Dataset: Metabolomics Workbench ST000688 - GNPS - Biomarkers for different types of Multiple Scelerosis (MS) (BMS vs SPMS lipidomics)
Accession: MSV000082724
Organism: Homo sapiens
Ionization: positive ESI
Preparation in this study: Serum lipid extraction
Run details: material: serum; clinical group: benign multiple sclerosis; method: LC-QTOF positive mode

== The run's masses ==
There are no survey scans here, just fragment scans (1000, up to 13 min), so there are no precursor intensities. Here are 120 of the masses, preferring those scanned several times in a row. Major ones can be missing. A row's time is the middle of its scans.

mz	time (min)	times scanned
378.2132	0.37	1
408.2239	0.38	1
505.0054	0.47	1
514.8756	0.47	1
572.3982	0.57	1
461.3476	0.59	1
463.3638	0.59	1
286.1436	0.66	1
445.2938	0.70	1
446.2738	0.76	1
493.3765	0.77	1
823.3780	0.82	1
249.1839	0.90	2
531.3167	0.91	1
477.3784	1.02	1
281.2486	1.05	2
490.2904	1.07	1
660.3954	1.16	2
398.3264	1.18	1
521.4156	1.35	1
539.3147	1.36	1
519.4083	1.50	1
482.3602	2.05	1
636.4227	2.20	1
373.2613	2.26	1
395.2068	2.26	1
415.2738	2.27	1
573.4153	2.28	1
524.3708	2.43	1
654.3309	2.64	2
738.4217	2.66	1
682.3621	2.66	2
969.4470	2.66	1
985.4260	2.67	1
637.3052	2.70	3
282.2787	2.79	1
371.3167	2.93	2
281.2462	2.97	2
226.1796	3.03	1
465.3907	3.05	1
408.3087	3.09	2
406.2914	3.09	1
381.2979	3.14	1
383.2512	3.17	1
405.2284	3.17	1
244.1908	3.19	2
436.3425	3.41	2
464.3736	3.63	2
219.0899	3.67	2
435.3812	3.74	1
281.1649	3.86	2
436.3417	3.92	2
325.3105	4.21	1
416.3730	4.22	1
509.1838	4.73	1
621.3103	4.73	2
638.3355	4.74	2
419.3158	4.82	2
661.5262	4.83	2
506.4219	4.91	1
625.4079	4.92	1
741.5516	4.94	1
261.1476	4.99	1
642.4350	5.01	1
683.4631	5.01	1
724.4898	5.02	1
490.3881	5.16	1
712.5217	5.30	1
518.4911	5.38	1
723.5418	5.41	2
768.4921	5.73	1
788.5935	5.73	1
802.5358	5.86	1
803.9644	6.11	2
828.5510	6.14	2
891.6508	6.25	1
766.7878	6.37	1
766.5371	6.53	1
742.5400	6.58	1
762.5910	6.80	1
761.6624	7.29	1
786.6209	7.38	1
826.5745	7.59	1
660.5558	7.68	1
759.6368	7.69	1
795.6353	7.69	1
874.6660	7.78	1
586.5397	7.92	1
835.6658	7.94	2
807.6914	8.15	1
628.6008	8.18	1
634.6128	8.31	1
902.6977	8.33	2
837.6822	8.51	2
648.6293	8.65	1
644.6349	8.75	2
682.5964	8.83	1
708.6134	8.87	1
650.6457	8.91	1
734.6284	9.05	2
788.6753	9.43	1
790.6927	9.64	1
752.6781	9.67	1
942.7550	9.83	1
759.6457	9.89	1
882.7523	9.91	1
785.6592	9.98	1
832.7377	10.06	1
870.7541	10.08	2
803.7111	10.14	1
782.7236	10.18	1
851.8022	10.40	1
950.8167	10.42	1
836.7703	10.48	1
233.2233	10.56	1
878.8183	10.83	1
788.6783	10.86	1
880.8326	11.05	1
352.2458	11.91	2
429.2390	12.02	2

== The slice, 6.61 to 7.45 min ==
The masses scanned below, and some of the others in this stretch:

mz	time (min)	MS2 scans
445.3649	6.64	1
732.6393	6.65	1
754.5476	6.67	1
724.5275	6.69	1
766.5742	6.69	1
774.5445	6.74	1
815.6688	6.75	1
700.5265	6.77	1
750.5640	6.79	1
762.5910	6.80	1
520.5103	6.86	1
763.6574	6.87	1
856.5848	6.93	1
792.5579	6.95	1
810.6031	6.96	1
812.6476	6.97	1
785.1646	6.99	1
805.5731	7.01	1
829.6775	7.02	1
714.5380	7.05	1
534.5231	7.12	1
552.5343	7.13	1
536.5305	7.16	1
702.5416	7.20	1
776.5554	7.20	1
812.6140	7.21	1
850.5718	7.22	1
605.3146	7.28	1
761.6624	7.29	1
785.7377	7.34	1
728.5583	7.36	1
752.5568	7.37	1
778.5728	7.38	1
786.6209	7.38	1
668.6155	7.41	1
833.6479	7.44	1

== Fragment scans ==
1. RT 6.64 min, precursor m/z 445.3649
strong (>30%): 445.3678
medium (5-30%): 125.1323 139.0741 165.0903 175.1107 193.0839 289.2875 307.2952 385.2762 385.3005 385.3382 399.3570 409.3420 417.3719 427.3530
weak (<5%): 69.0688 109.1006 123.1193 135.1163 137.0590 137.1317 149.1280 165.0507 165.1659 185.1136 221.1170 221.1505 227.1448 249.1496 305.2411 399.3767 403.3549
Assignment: The ion is C29H49O3+. A better scan would help confirm this.

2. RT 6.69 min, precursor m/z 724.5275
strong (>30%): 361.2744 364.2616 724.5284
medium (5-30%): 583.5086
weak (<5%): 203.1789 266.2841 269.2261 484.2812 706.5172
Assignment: A weak lead: PE O-36:5, C41H74NO7P, [M+H]+. Confidence 0.59.
Annotated peaks: 203.1789 C15H23+; 266.2841 C18H36N+; 269.2261 C20H29+; 361.2744 C23H37O3+; 484.2812 C25H43NO6P+; 583.5086 C39H67O3+ loss of C2H8NO4P; 706.5172 C41H73NO6P+ loss of H2O; 724.5284 precursor

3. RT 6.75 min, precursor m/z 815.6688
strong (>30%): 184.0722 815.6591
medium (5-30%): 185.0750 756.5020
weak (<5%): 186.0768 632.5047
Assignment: C46H92N2O7P+; most likely C46H88NO7P as [M+NH4]+. No structure assigned. A better scan would help confirm this. Confidence 0.77.
Annotated peaks: 184.0722 C5H15NO4P+; 632.5047 C35H71NO6P+ loss of C11H21NO; 815.6591 precursor

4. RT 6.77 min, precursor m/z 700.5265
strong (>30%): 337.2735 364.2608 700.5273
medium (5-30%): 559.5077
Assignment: A weak lead: PE O-34:3, C39H74NO7P, [M+H]+. Confidence 0.58.
Annotated peaks: 337.2735 C21H37O3+; 559.5077 C37H67O3+ loss of C2H8NO4P; 700.5273 precursor

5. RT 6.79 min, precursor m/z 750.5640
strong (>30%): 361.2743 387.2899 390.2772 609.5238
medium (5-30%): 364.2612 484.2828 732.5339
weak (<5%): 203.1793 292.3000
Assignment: Ion formula probably C40H81NO9P+. Confidence 0.73. Likely class: Glycerophospholipids.
Annotated peaks: 203.1793 C15H23+; 292.3000 C20H38N+; 361.2743 C23H37O3+; 387.2899 C25H39O3+

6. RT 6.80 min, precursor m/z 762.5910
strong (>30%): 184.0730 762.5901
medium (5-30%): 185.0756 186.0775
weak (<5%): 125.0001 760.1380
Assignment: Likely the lipid PC 34:1 (C42H82NO8P, [M+H]+). What was isolated is the M+2 isotope of that ion. Confidence 0.77.

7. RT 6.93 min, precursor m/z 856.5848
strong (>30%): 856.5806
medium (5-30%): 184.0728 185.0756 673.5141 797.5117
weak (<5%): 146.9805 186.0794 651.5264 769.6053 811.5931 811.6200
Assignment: Ion formula probably C48H84NNaO8P+. Confidence 0.88. Likely class: Glycerophospholipids. A better scan would help confirm this.
Annotated peaks: 146.9805 C2H5NaO4P+; 797.5117 C45H75NaO8P+ loss of C3H9N; 856.5806 precursor

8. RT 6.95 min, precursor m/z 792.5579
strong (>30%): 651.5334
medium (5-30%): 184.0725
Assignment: Ion formula probably C45H79NO8P+. Confidence 0.65. Likely class: Glycerophospholipids.
Annotated peaks: 184.0725 C5H15NO4P+; 651.5334 C43H71O4+ loss of C2H8NO4P

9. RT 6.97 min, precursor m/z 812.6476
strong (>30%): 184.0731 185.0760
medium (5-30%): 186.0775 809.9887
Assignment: Precursor ion composition C47H91NO7P+; no structure assigned.
Annotated peaks: 184.0731 C5H15NO4P+

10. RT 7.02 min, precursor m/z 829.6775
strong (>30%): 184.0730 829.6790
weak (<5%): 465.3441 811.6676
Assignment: C47H94N2O7P+; most likely C47H93N2O7P as [M+H]+. No structure assigned. Confidence 0.92.
Annotated peaks: 184.0730 C5H15NO4P+; 465.3441 C23H50N2O5P+; 811.6676 C47H92N2O6P+ loss of H2O; 829.6790 precursor

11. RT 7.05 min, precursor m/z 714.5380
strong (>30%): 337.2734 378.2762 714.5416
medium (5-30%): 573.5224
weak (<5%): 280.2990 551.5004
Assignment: Ion formula probably C40H77NO7P+.
Annotated peaks: 280.2990 C19H38N+; 337.2734 C21H37O3+; 551.5004 C35H67O4+ loss of C5H10NO3P; 573.5224 C38H69O3+ loss of C2H8NO4P; 714.5416 precursor

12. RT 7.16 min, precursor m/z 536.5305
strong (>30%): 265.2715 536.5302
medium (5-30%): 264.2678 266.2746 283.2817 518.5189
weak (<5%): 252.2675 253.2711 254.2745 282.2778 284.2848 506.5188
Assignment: Ion formula probably C35H68NO2+. What was isolated is the M+2 isotope of that ion.

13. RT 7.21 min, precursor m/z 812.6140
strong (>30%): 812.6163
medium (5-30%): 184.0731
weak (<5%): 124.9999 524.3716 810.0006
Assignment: Fragments are those of a phosphatidylcholine. Mass fits PC 38:3, C46H86NO8P, as [M+H]+.
Annotated peaks: 124.9999 C2H6O4P+; 184.0731 C5H15NO4P+; 524.3716 C26H55NO7P+; 812.6163 precursor

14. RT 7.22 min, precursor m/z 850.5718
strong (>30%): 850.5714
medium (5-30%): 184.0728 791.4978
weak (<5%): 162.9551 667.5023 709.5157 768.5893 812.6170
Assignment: Comes out with scan 13, and the two masses fit one molecule, C46H86NO8P, as [M+H]+ there and [M+K]+ here. Likely the lipid PC 38:3 (C46H86NO8P, [M+K]+). Another ion of the same compound would help confirm this. Confidence 0.79.
Annotated peaks: 162.9551 C2H5KO4P+; 791.4978 C43H77KO8P+ loss of C3H9N; 850.5714 precursor

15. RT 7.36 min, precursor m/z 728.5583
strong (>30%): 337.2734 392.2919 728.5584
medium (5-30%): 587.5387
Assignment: A weak lead: PE O-36:3, C41H78NO7P, [M+H]+. Confidence 0.52.
Annotated peaks: 337.2734 C21H37O3+; 587.5387 C39H71O3+ loss of C2H8NO4P; 728.5584 precursor

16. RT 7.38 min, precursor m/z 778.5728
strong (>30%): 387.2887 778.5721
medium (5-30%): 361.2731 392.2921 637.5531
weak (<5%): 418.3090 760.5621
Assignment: A weak lead: PE O-40:6, C45H80NO7P, [M+H]+. Confidence 0.55.
Annotated peaks: 361.2731 C23H37O3+; 387.2887 C25H39O3+; 637.5531 C43H73O3+ loss of C2H8NO4P; 760.5621 C45H79NO6P+ loss of H2O; 778.5721 precursor

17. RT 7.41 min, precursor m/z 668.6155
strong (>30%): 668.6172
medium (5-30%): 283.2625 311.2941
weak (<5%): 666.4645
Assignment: Ion formula probably C41H82NO5+. Confidence 0.72.
Annotated peaks: 283.2625 C18H35O2+; 311.2941 C20H39O2+; 668.6172 precursor

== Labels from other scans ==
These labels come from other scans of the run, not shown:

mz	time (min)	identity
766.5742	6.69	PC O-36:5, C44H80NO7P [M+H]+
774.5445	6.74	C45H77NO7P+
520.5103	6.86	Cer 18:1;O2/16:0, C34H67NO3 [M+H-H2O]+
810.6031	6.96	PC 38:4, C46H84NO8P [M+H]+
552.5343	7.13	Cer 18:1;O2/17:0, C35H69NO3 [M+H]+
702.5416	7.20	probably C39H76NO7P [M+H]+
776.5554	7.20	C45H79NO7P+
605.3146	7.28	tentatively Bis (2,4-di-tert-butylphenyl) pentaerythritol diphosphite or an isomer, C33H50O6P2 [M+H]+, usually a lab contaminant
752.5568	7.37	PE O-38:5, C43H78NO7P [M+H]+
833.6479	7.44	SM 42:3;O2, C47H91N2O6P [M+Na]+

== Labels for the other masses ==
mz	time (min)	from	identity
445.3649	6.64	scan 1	probably C29H49O3+
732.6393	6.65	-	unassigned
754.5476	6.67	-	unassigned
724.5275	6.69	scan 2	tentatively PE O-36:5, C41H74NO7P [M+H]+
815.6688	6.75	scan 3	probably C46H88NO7P [M+NH4]+
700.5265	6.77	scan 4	tentatively PE O-34:3, C39H74NO7P [M+H]+
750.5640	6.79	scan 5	tentatively C40H81NO9P+
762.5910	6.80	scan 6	perhaps an isotope peak of C42H83NO8P+
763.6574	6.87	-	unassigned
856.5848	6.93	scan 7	tentatively C48H84NNaO8P+
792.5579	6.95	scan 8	tentatively C45H79NO8P+
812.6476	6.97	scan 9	C47H91NO7P+
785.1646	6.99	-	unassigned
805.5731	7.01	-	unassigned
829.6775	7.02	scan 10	probably C47H93N2O7P [M+H]+
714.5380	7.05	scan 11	tentatively C40H77NO7P+
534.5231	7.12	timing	probably [M+H-H2O]+ of the molecule that gives 552.5343 (Cer 18:1;O2/17:0)
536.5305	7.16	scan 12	perhaps an isotope peak of C35H68NO2+
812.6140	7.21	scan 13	PC 38:3, C46H86NO8P [M+H]+
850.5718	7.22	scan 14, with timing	probably [M+K]+ of the molecule that gives 812.6140 (PC 38:3)
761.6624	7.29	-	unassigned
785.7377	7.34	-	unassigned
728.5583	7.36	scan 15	tentatively PE O-36:3, C41H78NO7P [M+H]+
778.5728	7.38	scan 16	tentatively PE O-40:6, C45H80NO7P [M+H]+
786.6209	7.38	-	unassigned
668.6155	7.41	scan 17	tentatively C41H82NO5+

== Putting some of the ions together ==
- At 7.13 min, 2 masses probably come from one molecule, Cer 18:1;O2/17:0 (C35H69NO3): 552.5343 [M+H]+ and 534.5231 [M+H-H2O]+.
- At 7.21 min, 2 masses probably come from one molecule, PC 38:3 (C46H86NO8P): 812.6140 [M+H]+ and 850.5718 [M+K]+.